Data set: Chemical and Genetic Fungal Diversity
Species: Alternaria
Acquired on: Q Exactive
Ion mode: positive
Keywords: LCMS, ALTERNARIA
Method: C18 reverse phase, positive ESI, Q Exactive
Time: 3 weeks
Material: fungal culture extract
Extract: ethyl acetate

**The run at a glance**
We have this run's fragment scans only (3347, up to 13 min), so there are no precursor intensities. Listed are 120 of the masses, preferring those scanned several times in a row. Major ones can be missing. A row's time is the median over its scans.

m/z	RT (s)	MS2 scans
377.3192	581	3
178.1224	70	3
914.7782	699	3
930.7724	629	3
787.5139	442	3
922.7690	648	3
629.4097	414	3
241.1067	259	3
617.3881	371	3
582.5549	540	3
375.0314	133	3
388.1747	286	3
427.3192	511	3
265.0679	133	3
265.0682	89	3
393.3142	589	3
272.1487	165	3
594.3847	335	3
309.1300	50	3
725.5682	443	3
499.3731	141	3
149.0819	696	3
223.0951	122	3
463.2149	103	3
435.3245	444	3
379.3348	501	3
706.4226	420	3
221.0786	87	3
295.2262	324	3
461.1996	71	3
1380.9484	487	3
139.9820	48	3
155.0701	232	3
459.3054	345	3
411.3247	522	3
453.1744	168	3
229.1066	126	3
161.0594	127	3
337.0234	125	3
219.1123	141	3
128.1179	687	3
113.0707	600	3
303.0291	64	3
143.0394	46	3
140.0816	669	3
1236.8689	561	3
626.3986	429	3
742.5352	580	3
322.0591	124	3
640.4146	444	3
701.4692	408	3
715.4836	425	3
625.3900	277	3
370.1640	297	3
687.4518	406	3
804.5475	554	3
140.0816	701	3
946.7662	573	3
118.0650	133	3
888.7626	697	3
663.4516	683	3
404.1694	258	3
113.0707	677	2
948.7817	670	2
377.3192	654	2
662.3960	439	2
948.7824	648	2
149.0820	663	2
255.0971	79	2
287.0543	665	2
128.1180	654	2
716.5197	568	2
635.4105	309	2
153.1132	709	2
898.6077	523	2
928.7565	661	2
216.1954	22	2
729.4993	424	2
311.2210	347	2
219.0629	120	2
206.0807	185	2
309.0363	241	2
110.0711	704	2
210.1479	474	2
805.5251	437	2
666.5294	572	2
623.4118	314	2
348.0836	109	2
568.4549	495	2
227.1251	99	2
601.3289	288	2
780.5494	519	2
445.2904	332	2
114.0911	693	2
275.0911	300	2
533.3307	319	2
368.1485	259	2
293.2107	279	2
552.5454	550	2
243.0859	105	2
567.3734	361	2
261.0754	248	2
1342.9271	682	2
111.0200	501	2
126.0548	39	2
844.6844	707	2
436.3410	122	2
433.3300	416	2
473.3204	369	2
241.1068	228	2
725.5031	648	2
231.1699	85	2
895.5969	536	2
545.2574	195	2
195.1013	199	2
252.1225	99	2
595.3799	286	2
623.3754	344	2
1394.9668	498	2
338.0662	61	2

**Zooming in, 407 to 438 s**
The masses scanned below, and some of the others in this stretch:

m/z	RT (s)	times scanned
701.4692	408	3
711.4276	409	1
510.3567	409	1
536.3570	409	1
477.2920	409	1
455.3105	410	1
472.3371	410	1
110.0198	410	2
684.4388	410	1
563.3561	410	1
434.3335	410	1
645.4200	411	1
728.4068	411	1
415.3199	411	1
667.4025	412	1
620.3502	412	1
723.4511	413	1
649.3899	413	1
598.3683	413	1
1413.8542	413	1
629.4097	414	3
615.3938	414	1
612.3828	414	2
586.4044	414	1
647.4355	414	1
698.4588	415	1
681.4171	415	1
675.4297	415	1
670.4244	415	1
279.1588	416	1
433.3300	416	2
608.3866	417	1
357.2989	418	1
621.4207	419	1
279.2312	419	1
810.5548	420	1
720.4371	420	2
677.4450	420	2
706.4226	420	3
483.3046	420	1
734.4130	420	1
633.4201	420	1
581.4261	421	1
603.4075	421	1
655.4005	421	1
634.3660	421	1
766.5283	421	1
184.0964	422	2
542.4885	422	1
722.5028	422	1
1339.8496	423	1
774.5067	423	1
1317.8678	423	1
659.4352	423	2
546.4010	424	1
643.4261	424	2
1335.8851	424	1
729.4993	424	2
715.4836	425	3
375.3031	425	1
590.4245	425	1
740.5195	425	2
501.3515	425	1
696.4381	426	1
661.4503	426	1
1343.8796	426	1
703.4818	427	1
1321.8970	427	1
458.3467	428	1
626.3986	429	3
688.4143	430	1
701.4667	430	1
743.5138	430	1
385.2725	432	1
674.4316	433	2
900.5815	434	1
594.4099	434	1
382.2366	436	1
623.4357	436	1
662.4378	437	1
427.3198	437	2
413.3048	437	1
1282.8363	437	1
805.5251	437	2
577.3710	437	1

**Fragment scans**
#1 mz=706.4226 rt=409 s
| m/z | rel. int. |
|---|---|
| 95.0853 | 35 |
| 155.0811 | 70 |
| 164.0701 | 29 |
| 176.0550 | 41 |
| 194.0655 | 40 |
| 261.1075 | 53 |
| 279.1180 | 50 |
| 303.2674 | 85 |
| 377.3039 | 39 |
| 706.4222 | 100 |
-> Ion C35H61N3NaO10+, likely [M+Na]+ of C35H61N3O10; structure open. (p = 0.91). Likely class: Peptidomimetics. This ion alone may not settle the call.
Annotated peaks: 706.4222 C35H61N3NaO10+ precursor; 377.3039 C24H41O3+; 303.2674 C21H35O+; 279.1180 C10H19N2O7+; 261.1075 C10H17N2O6+; 194.0655 C6H12NO6+; 176.0550 C6H10NO5+; 164.0701 C9H10NO2+; 155.0811 C7H11N2O2+; 95.0853 C7H11+

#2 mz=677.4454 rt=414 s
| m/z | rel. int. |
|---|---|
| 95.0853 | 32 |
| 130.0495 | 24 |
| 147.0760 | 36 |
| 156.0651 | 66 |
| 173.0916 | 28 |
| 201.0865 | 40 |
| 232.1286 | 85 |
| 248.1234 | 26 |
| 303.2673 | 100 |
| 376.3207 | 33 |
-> Tentative composition C36H61N4O8+. (p = 0.74).
Annotated peaks: 376.3207 C24H42NO2+; 303.2673 C21H35O+; 248.1234 C9H18N3O5+; 232.1286 C9H18N3O4+; 201.0865 C8H13N2O4+; 173.0916 C7H13N2O3+; 156.0651 C7H10NO3+; 147.0760 C5H11N2O3+; 130.0495 C5H8NO3+; 95.0853 C7H11+

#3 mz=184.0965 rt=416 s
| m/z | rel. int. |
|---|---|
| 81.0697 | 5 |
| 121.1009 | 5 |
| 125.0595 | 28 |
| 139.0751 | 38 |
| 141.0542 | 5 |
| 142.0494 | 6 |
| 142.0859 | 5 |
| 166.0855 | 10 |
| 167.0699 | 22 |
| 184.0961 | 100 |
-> Ion C9H14NO3+, likely [M+H]+ of C9H13NO3; structure open. (p = 0.90).
Possible structures for C9H13NO3 [M+H]+ (probability): 3-Aipta, CC(=O)C1=C(O)C(C(C)C)NC1=O, p=15%; none of these, p=85%
Annotated peaks: 184.0961 C9H14NO3+ precursor; 167.0699 C9H11O3+; 166.0855 C9H12NO2+; 142.0859 C7H12NO2+; 142.0494 C6H8NO3+; 141.0542 C7H9O3+; 139.0751 C8H11O2+; 125.0595 C7H9O2+; 81.0697 C6H9+

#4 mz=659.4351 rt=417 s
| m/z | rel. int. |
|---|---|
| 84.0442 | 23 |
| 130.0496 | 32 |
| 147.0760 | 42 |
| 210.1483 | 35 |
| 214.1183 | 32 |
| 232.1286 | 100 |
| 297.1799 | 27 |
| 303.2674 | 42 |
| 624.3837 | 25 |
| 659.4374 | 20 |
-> [M+H]+ of C36H58N4O7; a weak lead is Fusaristatin A, C=C1NC(=O)C(C)C(CCC(C)C(=O)C=CC(C)=CCCC(C)CCCCCC)OC(=O)C(CCC(N)=O)NC(=O)C(C)CNC1=O or something close to it. (p = 0.51).
Possible structures for C36H58N4O7 [M+H]+ (probability): Fusaristatin A, C=C1NC(=O)C(C)C(CCC(C)C(=O)C=CC(C)=CCCC(C)CCCCCC)OC(=O)C(CCC(N)=O)NC(=O)C(C)CNC1=O, p=22%; none of these, p=78%
Annotated peaks: 659.4374 C36H59N4O7+ precursor; 303.2674 C21H35O+; 297.1799 C15H25N2O4+; 232.1286 C9H18N3O4+; 214.1183 C9H16N3O3+; 210.1483 C12H20NO2+; 147.0760 C5H11N2O3+; 130.0496 C5H8NO3+; 84.0442 C4H6NO+

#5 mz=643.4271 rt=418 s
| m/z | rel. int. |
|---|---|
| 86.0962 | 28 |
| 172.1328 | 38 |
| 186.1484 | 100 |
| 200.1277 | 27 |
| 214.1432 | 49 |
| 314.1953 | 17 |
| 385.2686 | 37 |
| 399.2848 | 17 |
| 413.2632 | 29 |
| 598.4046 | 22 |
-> Ion C32H59N4O9+, likely [M+NH4]+ of C32H55N3O9; structure open. (p = 1.00). Likely class: Peptidomimetics.
Annotated peaks: 598.4046 C31H56N3O8+; 413.2632 C21H37N2O6+; 399.2848 C21H39N2O5+; 385.2686 C20H37N2O5+; 314.1953 C16H28NO5+; 214.1432 C11H20NO3+; 200.1277 C10H18NO3+; 186.1484 C10H20NO2+; 172.1328 C9H18NO2+; 86.0962 C5H12N+

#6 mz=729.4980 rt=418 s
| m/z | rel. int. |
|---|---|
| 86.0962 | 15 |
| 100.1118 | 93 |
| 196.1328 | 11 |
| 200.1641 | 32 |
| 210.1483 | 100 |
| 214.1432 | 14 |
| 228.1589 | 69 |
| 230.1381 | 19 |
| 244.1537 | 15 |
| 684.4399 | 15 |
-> Mass differences fit C2H7N to 684.4399. By mass alone: 100.1118 C6H14N+, 86.0962 C5H12N+. Often a marker: 86.0962 (leucine or isoleucine immonium); isomers are possible. No confident formula. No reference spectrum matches.

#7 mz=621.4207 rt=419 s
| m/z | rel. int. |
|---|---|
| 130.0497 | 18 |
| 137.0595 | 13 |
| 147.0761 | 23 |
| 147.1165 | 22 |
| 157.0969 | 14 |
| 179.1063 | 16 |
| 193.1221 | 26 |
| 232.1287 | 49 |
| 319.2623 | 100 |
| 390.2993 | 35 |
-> Ion C33H57N4O7+, likely [M+H]+ of C33H56N4O7; structure open. (p = 0.82).
Annotated peaks: 390.2993 C24H40NO3+; 319.2623 C21H35O2+; 232.1287 C9H18N3O4+; 193.1221 C12H17O2+; 179.1063 C11H15O2+; 157.0969 C7H13N2O2+; 147.1165 C11H15+; 147.0761 C5H11N2O3+; 137.0595 C8H9O2+; 130.0497 C5H8NO3+

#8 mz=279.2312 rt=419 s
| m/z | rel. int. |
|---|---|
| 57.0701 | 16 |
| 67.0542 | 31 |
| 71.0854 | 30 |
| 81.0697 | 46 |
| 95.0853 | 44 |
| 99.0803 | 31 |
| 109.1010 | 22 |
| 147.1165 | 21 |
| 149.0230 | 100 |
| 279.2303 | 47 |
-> Composition C18H31O2+; not identified further. (p = 1.00). Likely class: Fatty Acyls.
Annotated peaks: 279.2303 C18H31O2+ precursor; 147.1165 C11H15+; 109.1010 C8H13+; 99.0803 C6H11O+; 95.0853 C7H11+; 81.0697 C6H9+; 71.0854 C5H11+; 67.0542 C5H7+; 57.0701 C4H9+

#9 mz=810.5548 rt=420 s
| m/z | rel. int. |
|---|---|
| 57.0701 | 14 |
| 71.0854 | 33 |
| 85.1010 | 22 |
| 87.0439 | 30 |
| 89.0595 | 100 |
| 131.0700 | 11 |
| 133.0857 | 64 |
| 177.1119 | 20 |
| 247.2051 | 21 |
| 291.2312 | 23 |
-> [M+NH4]+ of C41H76O14; a weak lead is CCCCCCCCCc1ccc(OCCOCCOCCOCCOCCOCCOCCOCCOCCOCCOCCOCCOCCO)cc1 or something close to it. (p = 0.52).
Possible structures for C41H76O14 [M+NH4]+ (probability): CCCCCCCCCc1ccc(OCCOCCOCCOCCOCCOCCOCCOCCOCCOCCOCCOCCOCCO)cc1, p=23%; CCCCCCC(C)(C)c1ccc(OCCOCCOCCOCCOCCOCCOCCOCCOCCOCCOCCOCCOCCO)cc1, p=5%; CCC(C)CCC(CC)c1ccc(OCCOCCOCCOCCOCCOCCOCCOCCOCCOCCOCCOCCOCCO)cc1, p=5%; CCCCCC(C)(CC)c1ccc(OCCOCCOCCOCCOCCOCCOCCOCCOCCOCCOCCOCCOCCO)cc1, p=3%; none of these, p=64%
Annotated peaks: 291.2312 C19H31O2+; 247.2051 C17H27O+; 177.1119 C8H17O4+; 133.0857 C6H13O3+; 131.0700 C6H11O3+; 89.0595 C4H9O2+; 87.0439 C4H7O2+; 85.1010 C6H13+; 71.0854 C5H11+; 57.0701 C4H9+

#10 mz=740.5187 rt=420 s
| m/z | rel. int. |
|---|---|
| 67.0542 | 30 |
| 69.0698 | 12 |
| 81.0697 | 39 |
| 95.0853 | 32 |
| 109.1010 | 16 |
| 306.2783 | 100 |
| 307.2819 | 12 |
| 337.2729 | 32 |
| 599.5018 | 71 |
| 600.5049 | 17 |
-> [M+H]+ of PE 36:4, C41H74NO8P (rule-based lipid annotation). Sum composition; the individual chains are not resolved.
Annotated peaks: 599.5018 C39H67O4+; 337.2729 C21H37O3+; 306.2783 C20H36NO+; 109.1010 C8H13+; 95.0853 C7H11+; 81.0697 C6H9+; 69.0698 C5H9+; 67.0542 C5H7+

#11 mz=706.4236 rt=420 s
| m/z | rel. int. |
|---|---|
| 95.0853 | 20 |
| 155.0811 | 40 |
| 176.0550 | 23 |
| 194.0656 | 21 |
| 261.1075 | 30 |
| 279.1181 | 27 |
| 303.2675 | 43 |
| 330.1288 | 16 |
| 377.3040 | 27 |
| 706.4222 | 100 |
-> Ion C35H61N3NaO10+, likely [M+Na]+ of C35H61N3O10; structure open. (p = 0.91). Likely class: Peptidomimetics. This ion alone may not settle the call.
Annotated peaks: 706.4222 C35H61N3NaO10+ precursor; 377.3040 C24H41O3+; 330.1288 C13H20N3O7+; 303.2675 C21H35O+; 279.1181 C10H19N2O7+; 261.1075 C10H17N2O6+; 194.0656 C6H12NO6+; 176.0550 C6H10NO5+; 155.0811 C7H11N2O2+; 95.0853 C7H11+

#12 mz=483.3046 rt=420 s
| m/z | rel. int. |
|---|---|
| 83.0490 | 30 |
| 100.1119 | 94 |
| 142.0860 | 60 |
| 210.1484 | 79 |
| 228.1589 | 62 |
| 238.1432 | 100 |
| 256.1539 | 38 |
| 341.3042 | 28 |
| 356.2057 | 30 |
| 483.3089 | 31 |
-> By mass alone: 142.0860 C7H12NO2+, 100.1119 C6H14N+, 83.0490 C5H7O+. Formula candidates: C25H43N2O7+, score 0.35. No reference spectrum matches.

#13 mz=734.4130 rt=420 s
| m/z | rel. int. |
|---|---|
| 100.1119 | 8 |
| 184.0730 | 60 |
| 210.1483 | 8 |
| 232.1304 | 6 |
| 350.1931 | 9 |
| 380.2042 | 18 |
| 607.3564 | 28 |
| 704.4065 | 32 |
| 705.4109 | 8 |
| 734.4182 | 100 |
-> By mass alone: 100.1119 C6H14N+. No confident formula. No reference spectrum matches.

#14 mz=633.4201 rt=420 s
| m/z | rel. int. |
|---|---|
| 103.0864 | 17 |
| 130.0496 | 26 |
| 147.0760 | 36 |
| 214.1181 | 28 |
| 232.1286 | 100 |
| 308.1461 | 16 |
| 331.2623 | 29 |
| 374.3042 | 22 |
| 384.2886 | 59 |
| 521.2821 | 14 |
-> Ion C34H57N4O7+, likely [M+H]+ of C34H56N4O7; structure open. (p = 0.85).
Annotated peaks: 384.2886 C25H38NO2+; 374.3042 C24H40NO2+; 331.2623 C22H35O2+; 308.1461 C14H20N4O4+•; 232.1286 C9H18N3O4+; 214.1181 C9H16N3O3+; 147.0760 C5H11N2O3+; 130.0496 C5H8NO3+; 103.0864 C4H11N2O+

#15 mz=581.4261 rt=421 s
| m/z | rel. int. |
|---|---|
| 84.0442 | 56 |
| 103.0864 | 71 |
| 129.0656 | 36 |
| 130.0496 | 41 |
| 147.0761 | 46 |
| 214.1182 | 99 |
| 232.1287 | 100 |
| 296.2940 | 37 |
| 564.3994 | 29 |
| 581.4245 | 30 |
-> Ion C31H57N4O6+, likely [M+H]+ of C31H56N4O6; structure open. (p = 0.77). Likely class: Peptidomimetics.
Annotated peaks: 581.4245 C31H57N4O6+ precursor; 564.3994 C31H54N3O6+; 296.2940 C19H38NO+; 232.1287 C9H18N3O4+; 214.1182 C9H16N3O3+; 147.0761 C5H11N2O3+; 130.0496 C5H8NO3+; 129.0656 C5H9N2O2+; 103.0864 C4H11N2O+; 84.0442 C4H6NO+

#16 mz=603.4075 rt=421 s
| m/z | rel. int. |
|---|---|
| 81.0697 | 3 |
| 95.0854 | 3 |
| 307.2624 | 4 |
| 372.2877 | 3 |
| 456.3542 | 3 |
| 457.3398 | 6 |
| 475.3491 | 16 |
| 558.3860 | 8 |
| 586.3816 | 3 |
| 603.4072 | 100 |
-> Comes out with scan 15, and the two masses fit one molecule, C31H56N4O6, as [M+H]+ there and [M+Na]+ here. The ion is then C31H56N4NaO6+.
Annotated peaks: 603.4072 C31H56N4NaO6+ precursor; 586.3816 C31H53N3NaO6+; 558.3860 C30H53N3NaO5+; 456.3542 C26H47N3NaO2+; 307.2624 C20H35O2+; 95.0854 C7H11+; 81.0697 C6H9+

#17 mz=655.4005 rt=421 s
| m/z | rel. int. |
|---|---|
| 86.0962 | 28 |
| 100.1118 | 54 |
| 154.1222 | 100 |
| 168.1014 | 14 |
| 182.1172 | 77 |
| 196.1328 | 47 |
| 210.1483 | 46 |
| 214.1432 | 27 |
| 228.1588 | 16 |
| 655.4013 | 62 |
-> Comes out with scan 14, and together they fit one molecule, C34H56N4O7, as [M+H]+ there and [M+Na]+ here. The ion is then C34H56N4NaO7+.
Annotated peaks: 655.4013 C34H56N4NaO7+ precursor; 228.1588 C12H22NO3+; 214.1432 C11H20NO3+; 210.1483 C12H20NO2+; 196.1328 C11H18NO2+; 182.1172 C10H16NO2+; 168.1014 C9H14NO2+; 154.1222 C9H16NO+; 100.1118 C6H14N+; 86.0962 C5H12N+

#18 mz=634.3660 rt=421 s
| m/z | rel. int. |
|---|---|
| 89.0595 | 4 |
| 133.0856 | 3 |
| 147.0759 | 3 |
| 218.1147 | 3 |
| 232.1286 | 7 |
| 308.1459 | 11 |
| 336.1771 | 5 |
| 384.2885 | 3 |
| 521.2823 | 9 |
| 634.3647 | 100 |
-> [M+Na]+ of C31H53N3O9; a weak lead is CC1OC(=O)C(C(C)C)N(C)C(=O)C(C(C)C)OC(=O)C(C(C)C)N(C)C(=O)C(C(C)C)OC(=O)C(C(C)C)N(C)C1=O or something close to it. (p = 0.50). Likely class: Peptidomimetics.
Possible structures for C31H53N3O9 [M+Na]+ (probability): CC1OC(=O)C(C(C)C)N(C)C(=O)C(C(C)C)OC(=O)C(C(C)C)N(C)C(=O)C(C(C)C)OC(=O)C(C(C)C)N(C)C1=O, p=13%; enniatin J1, CC(C)C1OC(=O)C(C(C)C)N(C)C(=O)C(C(C)C)OC(=O)C(C(C)C)N(C)C(=O)C(C(C)C)OC(=O)C(C)N(C)C1=O, p=6%; none of these, p=81%
Annotated peaks: 634.3647 C31H53N3NaO9+ precursor; 521.2823 C25H42N2NaO8+; 384.2885 C25H38NO2+; 232.1286 C9H18N3O4+; 218.1147 C11H17NNaO2+; 147.0759 C5H11N2O3+

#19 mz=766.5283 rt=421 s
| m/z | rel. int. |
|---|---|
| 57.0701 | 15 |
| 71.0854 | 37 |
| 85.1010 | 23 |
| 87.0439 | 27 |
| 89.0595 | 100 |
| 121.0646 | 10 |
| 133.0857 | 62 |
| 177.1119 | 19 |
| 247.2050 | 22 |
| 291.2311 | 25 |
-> [M+NH4]+ of C39H72O13; a weak lead is CCCCCCCCCc1ccc(OCCOCCOCCOCCOCCOCCOCCOCCOCCOCCOCCOCCO)cc1 or something close to it. (p = 0.52).
Possible structures for C39H72O13 [M+NH4]+ (probability): CCCCCCCCCc1ccc(OCCOCCOCCOCCOCCOCCOCCOCCOCCOCCOCCOCCO)cc1, p=33%; CCCCCCC(C)(C)c1ccc(OCCOCCOCCOCCOCCOCCOCCOCCOCCOCCOCCOCCO)cc1, p=4%; none of these, p=63%
Annotated peaks: 291.2311 C19H31O2+; 247.2050 C17H27O+; 177.1119 C8H17O4+; 133.0857 C6H13O3+; 121.0646 C8H9O+; 89.0595 C4H9O2+; 87.0439 C4H7O2+; 85.1010 C6H13+; 71.0854 C5H11+; 57.0701 C4H9+

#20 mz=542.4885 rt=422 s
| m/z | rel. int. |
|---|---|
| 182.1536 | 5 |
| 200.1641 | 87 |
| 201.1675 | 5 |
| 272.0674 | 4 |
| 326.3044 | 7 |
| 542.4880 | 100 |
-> Tentative composition C31H64N3O4+. (p = 0.58).
Annotated peaks: 542.4880 C31H64N3O4+ precursor; 326.3044 C20H40NO2+; 200.1641 C11H22NO2+; 182.1536 C11H20NO+

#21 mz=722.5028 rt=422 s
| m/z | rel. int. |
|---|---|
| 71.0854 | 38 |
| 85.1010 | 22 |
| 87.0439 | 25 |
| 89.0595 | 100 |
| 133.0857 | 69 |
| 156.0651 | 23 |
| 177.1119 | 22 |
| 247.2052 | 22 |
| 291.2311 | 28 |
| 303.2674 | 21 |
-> Composition C37H72NO12+; not identified further. (p = 0.98). Likely class: Phenol ethers.
Annotated peaks: 303.2674 C21H35O+; 291.2311 C19H31O2+; 247.2052 C17H27O+; 177.1119 C8H17O4+; 156.0651 C7H10NO3+; 133.0857 C6H13O3+; 89.0595 C4H9O2+; 87.0439 C4H7O2+; 85.1010 C6H13+; 71.0854 C5H11+

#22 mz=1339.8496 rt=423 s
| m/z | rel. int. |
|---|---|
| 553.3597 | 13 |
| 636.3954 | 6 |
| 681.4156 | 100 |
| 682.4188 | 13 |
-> Appears at about the same time as scan 4, and together they fit one molecule, C36H58N4O7, as [M+H]+ there and [2M+Na]+ here. So this ion is probably C72H116N8NaO14+.

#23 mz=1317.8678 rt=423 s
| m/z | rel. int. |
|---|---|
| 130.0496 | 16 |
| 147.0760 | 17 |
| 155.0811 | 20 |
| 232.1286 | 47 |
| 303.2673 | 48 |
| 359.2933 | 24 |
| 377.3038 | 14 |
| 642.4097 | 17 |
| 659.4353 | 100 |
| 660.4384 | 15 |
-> Elutes with scan 4, and together they fit one molecule, C36H58N4O7, as [M+H]+ there and [2M+H]+ here. So this ion is probably C72H117N8O14+.
Annotated peaks: 377.3038 C24H41O3+; 359.2933 C24H39O2+; 303.2673 C21H35O+; 232.1286 C9H18N3O4+; 155.0811 C7H11N2O2+; 147.0760 C5H11N2O3+; 130.0496 C5H8NO3+

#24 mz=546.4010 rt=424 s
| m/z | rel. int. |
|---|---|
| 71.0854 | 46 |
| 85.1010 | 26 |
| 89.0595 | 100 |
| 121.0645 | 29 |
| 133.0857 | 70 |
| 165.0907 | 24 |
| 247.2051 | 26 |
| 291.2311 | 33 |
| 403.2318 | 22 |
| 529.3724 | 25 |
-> Composition C29H56NO8+; not identified further. (p = 1.00). Likely class: Benzene and substituted derivatives.
Annotated peaks: 529.3724 C29H53O8+; 403.2318 C20H35O8+; 291.2311 C19H31O2+; 247.2051 C17H27O+; 165.0907 C10H13O2+; 121.0645 C8H9O+; 85.1010 C6H13+; 71.0854 C5H11+

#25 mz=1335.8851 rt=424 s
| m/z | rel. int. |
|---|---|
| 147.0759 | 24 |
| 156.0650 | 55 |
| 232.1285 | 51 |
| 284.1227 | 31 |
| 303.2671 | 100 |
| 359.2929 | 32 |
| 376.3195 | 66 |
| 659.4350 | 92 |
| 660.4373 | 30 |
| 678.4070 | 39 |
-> Tentative composition C70H123N6O18+. This ion alone may not settle the call. (p = 0.73).
Annotated peaks: 376.3195 C24H42NO2+; 359.2929 C24H39O2+; 303.2671 C21H35O+; 284.1227 C12H18N3O5+; 232.1285 C9H18N3O4+; 156.0650 C7H10NO3+; 147.0759 C5H11N2O3+

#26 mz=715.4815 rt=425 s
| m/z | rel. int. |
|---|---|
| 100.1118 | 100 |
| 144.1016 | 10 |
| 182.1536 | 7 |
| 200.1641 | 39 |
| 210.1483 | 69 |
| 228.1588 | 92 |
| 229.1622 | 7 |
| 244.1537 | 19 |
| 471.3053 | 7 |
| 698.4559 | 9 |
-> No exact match. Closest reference: Enniatin A, CCC(C)C1C(=O)OC(C(C)C)C(=O)N(C)C(C(C)CC)C(=O)OC(C(C)C)C(=O)N(C)C(C(C)CC)C(=O)OC(C(C)C)C(=O)N1C ([M+NH4]+ 699.4903), shifted by +15.9949 (+O). Likely C36H63N3O10, observed as [M+NH4]+. The formula is firmer than the structure.
Annotated peaks: 698.4559 C36H64N3O10+; 244.1537 C12H22NO4+; 228.1588 C12H22NO3+; 210.1483 C12H20NO2+; 200.1641 C11H22NO2+; 100.1118 C6H14N+

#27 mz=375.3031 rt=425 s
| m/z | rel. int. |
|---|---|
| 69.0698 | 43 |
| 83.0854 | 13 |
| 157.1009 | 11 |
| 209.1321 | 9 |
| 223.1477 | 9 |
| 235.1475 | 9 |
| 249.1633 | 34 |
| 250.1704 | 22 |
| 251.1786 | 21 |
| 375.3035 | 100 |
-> Composition C28H39+; not identified further. (p = 1.00).
Annotated peaks: 375.3035 C28H39+ precursor; 251.1786 C19H23+; 250.1704 C19H22+•; 249.1633 C19H21+; 235.1475 C18H19+; 223.1477 C17H19+; 209.1321 C16H17+; 157.1009 C12H13+; 83.0854 C6H11+; 69.0698 C5H9+

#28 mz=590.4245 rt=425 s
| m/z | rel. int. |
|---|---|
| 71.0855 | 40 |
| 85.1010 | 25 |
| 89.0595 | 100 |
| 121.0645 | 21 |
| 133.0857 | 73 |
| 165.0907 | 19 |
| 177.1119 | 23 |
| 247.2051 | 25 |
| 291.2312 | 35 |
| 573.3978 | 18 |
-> [M+NH4]+ of C31H56O9; a weak lead is CCCCCCCCCc1ccc(OCCOCCOCCOCCOCCOCCOCCOCCO)cc1 or something close to it. (p = 0.52). Likely class: Phenol ethers.
Possible structures for C31H56O9 [M+NH4]+ (probability): CCCCCCCCCc1ccc(OCCOCCOCCOCCOCCOCCOCCOCCO)cc1, p=30%; CCCCCCC(C)(C)c1ccc(OCCOCCOCCOCCOCCOCCOCCOCCO)cc1, p=20%; none of these, p=50%
Annotated peaks: 573.3978 C31H57O9+; 291.2312 C19H31O2+; 247.2051 C17H27O+; 165.0907 C10H13O2+; 121.0645 C8H9O+; 85.1010 C6H13+; 71.0855 C5H11+

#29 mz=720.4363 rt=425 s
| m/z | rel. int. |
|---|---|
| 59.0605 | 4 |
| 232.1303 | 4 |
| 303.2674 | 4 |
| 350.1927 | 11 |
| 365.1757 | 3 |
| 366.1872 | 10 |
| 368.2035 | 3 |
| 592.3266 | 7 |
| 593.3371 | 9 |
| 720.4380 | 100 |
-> Elutes with scan 26, and the two masses fit one molecule, C36H63N3O10, as [M+NH4]+ there and [M+Na]+ here. The ion is then C36H63N3NaO10+.
Annotated peaks: 720.4380 C36H63N3NaO10+ precursor; 593.3371 C29H50N2NaO9+; 303.2674 C21H35O+; 232.1303 C12H19NNaO2+; 59.0605 C2H7N2+

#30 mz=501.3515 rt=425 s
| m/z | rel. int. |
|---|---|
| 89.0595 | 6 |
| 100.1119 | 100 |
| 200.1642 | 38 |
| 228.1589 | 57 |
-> By mass alone: 100.1119 C6H14N+, 89.0595 C4H9O2+. Formula candidates: C26H49N2O7+, score 0.45. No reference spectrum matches.

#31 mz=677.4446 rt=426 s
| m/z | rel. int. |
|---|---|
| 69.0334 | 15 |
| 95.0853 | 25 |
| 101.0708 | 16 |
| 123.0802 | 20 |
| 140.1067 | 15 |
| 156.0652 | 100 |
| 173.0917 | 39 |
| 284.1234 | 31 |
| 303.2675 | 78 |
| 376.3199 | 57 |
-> Tentative composition C36H61N4O8+. (p = 0.74).
Annotated peaks: 376.3199 C24H42NO2+; 303.2675 C21H35O+; 284.1234 C12H18N3O5+; 173.0917 C7H13N2O3+; 156.0652 C7H10NO3+; 140.1067 C8H14NO+; 123.0802 C8H11O+; 101.0708 C4H9N2O+; 95.0853 C7H11+; 69.0334 C4H5O+

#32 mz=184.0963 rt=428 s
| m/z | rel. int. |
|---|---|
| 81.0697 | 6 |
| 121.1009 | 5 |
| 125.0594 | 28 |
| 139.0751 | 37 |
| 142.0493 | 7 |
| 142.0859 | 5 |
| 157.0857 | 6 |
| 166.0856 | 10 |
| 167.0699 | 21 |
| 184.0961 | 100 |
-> Ion C9H14NO3+, likely [M+H]+ of C9H13NO3; structure open. (p = 0.93).
Possible structures for C9H13NO3 [M+H]+ (probability): 3-Aipta, CC(=O)C1=C(O)C(C(C)C)NC1=O, p=20%; none of these, p=80%
Annotated peaks: 184.0961 C9H14NO3+ precursor; 167.0699 C9H11O3+; 166.0856 C9H12NO2+; 157.0857 C8H13O3+; 142.0859 C7H12NO2+; 142.0493 C6H8NO3+; 139.0751 C8H11O2+; 125.0594 C7H9O2+; 81.0697 C6H9+

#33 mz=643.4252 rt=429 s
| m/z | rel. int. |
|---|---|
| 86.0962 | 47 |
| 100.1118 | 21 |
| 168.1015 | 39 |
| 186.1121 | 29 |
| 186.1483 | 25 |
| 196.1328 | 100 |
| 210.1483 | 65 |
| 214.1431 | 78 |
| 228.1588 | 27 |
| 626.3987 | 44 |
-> [M+NH4]+ of C32H55N3O9; a weak lead is CCC(C)C1C(=O)OC(C(C)C)C(=O)N(C)C(C(C)CC)C(=O)OC(C)C(=O)N(C)C(C(C)CC)C(=O)OC(C)C(=O)N1C or something close to it. (p = 0.52). Likely class: Peptidomimetics.
Annotated peaks: 626.3987 C32H56N3O9+; 228.1588 C12H22NO3+; 214.1431 C11H20NO3+; 210.1483 C12H20NO2+; 196.1328 C11H18NO2+; 186.1483 C10H20NO2+; 186.1121 C9H16NO3+; 168.1015 C9H14NO2+; 100.1118 C6H14N+; 86.0962 C5H12N+

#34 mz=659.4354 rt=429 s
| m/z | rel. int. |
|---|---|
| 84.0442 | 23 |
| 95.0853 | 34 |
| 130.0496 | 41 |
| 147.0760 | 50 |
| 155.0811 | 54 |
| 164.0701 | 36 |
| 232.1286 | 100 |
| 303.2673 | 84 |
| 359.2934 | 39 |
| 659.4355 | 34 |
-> [M+H]+ of C36H58N4O7; a weak lead is Fusaristatin A, C=C1NC(=O)C(C)C(CCC(C)C(=O)C=CC(C)=CCCC(C)CCCCCC)OC(=O)C(CCC(N)=O)NC(=O)C(C)CNC1=O or something close to it. (p = 0.69).
Annotated peaks: 659.4355 C36H59N4O7+ precursor; 359.2934 C24H39O2+; 303.2673 C21H35O+; 232.1286 C9H18N3O4+; 164.0701 C9H10NO2+; 155.0811 C7H11N2O2+; 147.0760 C5H11N2O3+; 130.0496 C5H8NO3+; 95.0853 C7H11+; 84.0442 C4H6NO+

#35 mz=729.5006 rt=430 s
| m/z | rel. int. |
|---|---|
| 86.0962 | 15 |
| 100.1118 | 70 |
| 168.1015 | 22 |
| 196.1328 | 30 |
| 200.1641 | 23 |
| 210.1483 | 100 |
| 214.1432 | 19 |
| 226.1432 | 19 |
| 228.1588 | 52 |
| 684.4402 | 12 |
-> By mass alone: 100.1118 C6H14N+, 86.0962 C5H12N+. Formula candidates: C40H70N2NaO8+, score 0.21. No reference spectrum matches.

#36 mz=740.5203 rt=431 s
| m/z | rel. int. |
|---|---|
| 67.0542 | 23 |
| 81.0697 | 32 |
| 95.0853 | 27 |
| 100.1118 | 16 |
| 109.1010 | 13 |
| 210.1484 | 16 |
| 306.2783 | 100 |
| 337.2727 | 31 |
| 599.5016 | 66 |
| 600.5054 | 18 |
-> Level 3: PE 36:4 | C41H74NO8P | [M+H]+.
Annotated peaks: 599.5016 C39H67O4+; 337.2727 C21H37O3+; 306.2783 C20H36NO+; 210.1484 C12H20NO2+; 109.1010 C8H13+; 100.1118 C6H14N+; 95.0853 C7H11+; 81.0697 C6H9+; 67.0542 C5H7+

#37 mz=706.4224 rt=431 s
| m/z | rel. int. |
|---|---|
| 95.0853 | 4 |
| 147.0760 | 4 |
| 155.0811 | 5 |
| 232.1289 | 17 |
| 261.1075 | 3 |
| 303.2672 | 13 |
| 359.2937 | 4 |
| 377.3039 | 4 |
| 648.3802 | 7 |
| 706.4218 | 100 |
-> Ion C35H61N3NaO10+, likely [M+Na]+ of C35H61N3O10; structure open. (p = 0.89). Likely class: Peptidomimetics. A better scan would help confirm this.
Annotated peaks: 706.4218 C35H61N3NaO10+ precursor; 648.3802 C32H55N3NaO9+; 377.3039 C24H41O3+; 359.2937 C24H39O2+; 303.2672 C21H35O+; 261.1075 C10H17N2O6+; 232.1289 C9H18N3O4+; 155.0811 C7H11N2O2+; 147.0760 C5H11N2O3+; 95.0853 C7H11+

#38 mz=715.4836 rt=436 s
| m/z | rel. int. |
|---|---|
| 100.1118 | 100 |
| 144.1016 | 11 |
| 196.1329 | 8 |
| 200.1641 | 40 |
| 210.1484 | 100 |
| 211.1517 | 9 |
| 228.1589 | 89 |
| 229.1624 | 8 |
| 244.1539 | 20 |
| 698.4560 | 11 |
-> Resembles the [M+NH4]+ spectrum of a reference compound (CCC(C)C1C(=O)OC(C(C)C)C(=O)N(C)C(C(C)C)C(=O)OC(C(C)C)C(=O)N(C)C(C(C)C)C(=O)OC(CC(C)C)C(=O)N1C, m/z 685.4746); the precursor differs by +CH2O. So [M+NH4]+ of C36H63N3O10. The scaffold is a hypothesis.
Annotated peaks: 698.4560 C36H64N3O10+; 244.1539 C12H22NO4+; 228.1589 C12H22NO3+; 210.1484 C12H20NO2+; 200.1641 C11H22NO2+; 196.1329 C11H18NO2+; 100.1118 C6H14N+

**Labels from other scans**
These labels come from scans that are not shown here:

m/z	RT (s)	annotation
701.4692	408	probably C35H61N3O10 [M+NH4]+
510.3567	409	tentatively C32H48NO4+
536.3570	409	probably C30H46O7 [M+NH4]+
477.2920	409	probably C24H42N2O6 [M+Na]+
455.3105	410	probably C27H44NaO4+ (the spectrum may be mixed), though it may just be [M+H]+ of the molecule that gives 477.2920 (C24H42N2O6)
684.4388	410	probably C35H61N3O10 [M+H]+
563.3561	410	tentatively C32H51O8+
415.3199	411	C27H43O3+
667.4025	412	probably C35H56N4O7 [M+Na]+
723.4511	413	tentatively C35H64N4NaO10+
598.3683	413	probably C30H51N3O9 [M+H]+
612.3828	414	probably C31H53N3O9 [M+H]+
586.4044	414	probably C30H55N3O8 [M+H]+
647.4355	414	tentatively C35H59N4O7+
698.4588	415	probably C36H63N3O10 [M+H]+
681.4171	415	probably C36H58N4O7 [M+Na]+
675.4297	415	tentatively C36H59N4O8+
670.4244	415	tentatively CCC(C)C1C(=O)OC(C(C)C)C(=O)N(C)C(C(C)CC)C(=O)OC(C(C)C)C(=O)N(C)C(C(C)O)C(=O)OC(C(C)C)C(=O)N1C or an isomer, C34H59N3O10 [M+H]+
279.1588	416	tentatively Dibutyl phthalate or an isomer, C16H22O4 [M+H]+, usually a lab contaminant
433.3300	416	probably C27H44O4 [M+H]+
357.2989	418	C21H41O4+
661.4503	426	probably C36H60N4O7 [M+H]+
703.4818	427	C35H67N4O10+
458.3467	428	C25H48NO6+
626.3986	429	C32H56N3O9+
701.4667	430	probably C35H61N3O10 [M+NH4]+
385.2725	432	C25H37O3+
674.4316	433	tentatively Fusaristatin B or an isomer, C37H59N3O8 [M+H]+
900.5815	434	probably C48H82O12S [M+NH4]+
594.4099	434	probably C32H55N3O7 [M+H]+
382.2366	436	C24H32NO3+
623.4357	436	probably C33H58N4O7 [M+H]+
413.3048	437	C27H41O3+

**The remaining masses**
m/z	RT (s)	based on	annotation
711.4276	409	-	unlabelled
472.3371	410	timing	probably [M+NH4]+ of the molecule that gives 477.2920 (C24H42N2O6)
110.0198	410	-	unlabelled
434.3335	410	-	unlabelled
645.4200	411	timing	probably [M+H]+ of the molecule that gives 667.4025 (C35H56N4O7)
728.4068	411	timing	probably [M+2Na-H]+ of the molecule that gives 701.4692 (C35H61N3O10)
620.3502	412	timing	probably [M+Na]+ of the molecule that gives 598.3683 (C30H51N3O9)
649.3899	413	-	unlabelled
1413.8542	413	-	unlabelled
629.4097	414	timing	probably [M+NH4]+ of the molecule that gives 612.3828 (C31H53N3O9)
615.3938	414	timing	probably [M+NH4]+ of the molecule that gives 598.3683 (C30H51N3O9)
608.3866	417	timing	probably [M+Na]+ of the molecule that gives 586.4044 (C30H55N3O8)
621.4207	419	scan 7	probably C33H56N4O7 [M+H]+
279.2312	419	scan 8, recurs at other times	C18H31O2+ (perhaps background, or a peak's tail)
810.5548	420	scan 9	tentatively CCCCCCCCCc1ccc(OCCOCCOCCOCCOCCOCCOCCOCCOCCOCCOCCOCCOCCO)cc1 or an isomer, C41H76O14 [M+NH4]+, usually a lab contaminant
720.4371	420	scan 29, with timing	probably [M+Na]+ of the molecule that gives 715.4836 (C36H63N3O10)
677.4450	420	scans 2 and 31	tentatively C36H61N4O8+
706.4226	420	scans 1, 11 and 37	probably C35H61N3O10 [M+Na]+
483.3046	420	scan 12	unlabelled
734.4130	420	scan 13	unlabelled
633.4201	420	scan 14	probably C34H56N4O7 [M+H]+
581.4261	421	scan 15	probably C31H56N4O6 [M+H]+
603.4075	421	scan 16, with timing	probably [M+Na]+ of the molecule that gives 581.4261 (C31H56N4O6)
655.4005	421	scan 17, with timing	probably [M+Na]+ of the molecule that gives 633.4201 (C34H56N4O7)
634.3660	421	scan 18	tentatively CC1OC(=O)C(C(C)C)N(C)C(=O)C(C(C)C)OC(=O)C(C(C)C)N(C)C(=O)C(C(C)C)OC(=O)C(C(C)C)N(C)C1=O or an isomer, C31H53N3O9 [M+Na]+
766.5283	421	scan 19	tentatively CCCCCCCCCc1ccc(OCCOCCOCCOCCOCCOCCOCCOCCOCCOCCOCCOCCO)cc1 or an isomer, C39H72O13 [M+NH4]+, usually a lab contaminant
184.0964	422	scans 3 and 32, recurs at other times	probably C9H13NO3 [M+H]+ (perhaps background, or a peak's tail)
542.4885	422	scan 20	tentatively C31H64N3O4+
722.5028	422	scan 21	C37H72NO12+
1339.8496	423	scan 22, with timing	probably [2M+Na]+ of the molecule that gives 659.4352 (tentatively Fusaristatin A or an isomer)
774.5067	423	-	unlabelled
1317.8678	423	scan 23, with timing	probably [2M+H]+ of the molecule that gives 659.4352 (tentatively Fusaristatin A or an isomer)
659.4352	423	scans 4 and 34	tentatively Fusaristatin A or an isomer, C36H58N4O7 [M+H]+
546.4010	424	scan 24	C29H56NO8+
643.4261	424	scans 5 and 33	tentatively CCC(C)C1C(=O)OC(C(C)C)C(=O)N(C)C(C(C)CC)C(=O)OC(C)C(=O)N(C)C(C(C)CC)C(=O)OC(C)C(=O)N1C or an isomer, C32H55N3O9 [M+NH4]+
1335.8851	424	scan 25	tentatively C70H123N6O18+
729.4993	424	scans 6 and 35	unlabelled
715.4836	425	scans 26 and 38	probably C36H63N3O10 [M+NH4]+
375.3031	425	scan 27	C28H39+
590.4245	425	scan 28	tentatively CCCCCCCCCc1ccc(OCCOCCOCCOCCOCCOCCOCCOCCO)cc1 or an isomer, C31H56O9 [M+NH4]+, usually a lab contaminant
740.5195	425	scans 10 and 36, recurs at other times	PE 36:4, C41H74NO8P [M+H]+ (perhaps background, or a peak's tail)
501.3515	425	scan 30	unlabelled
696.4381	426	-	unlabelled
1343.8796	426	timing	probably [2M+Na]+ of the molecule that gives 661.4503 (C36H60N4O7)
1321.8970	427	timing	probably [2M+H]+ of the molecule that gives 661.4503 (C36H60N4O7)
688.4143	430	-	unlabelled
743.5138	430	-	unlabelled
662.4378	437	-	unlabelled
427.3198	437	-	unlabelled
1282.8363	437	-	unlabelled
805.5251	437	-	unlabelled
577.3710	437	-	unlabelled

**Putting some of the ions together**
- At 408 s, 2 masses probably come from one molecule, C35H61N3O10: 701.4692 [M+NH4]+ and 728.4068 [M+2Na-H]+.
- At 409 s, 2 masses probably come from one molecule, C24H42N2O6: 477.2920 [M+Na]+ and 472.3371 [M+NH4]+.
- At 412 s, 2 masses probably come from one molecule, C35H56N4O7: 667.4025 [M+Na]+ and 645.4200 [M+H]+.
- At 413 s, 3 masses probably come from one molecule, C30H51N3O9: 598.3683 [M+H]+, 620.3502 [M+Na]+ and 615.3938 [M+NH4]+.
- At 414 s, 2 masses probably come from one molecule, C31H53N3O9: 612.3828 [M+H]+ and 629.4097 [M+NH4]+.
- At 414 s, 2 masses probably come from one molecule, C30H55N3O8: 586.4044 [M+H]+ and 608.3866 [M+Na]+.
- At 420 s, 2 masses probably come from one molecule, C34H56N4O7: 633.4201 [M+H]+ and 655.4005 [M+Na]+.
- At 421 s, 2 masses probably come from one molecule, C31H56N4O6: 581.4261 [M+H]+ and 603.4075 [M+Na]+.
- At 423 s, 3 masses probably come from one molecule, tentatively Fusaristatin A or an isomer (C36H58N4O7): 659.4352 [M+H]+, 1317.8678 [2M+H]+ and 1339.8496 [2M+Na]+.
- At 425 s, 2 masses probably come from one molecule, C36H63N3O10: 715.4836 [M+NH4]+ and 720.4371 [M+Na]+.
- At 426 s, 3 masses probably come from one molecule, C36H60N4O7: 661.4503 [M+H]+, 1321.8970 [2M+H]+ and 1343.8796 [2M+Na]+.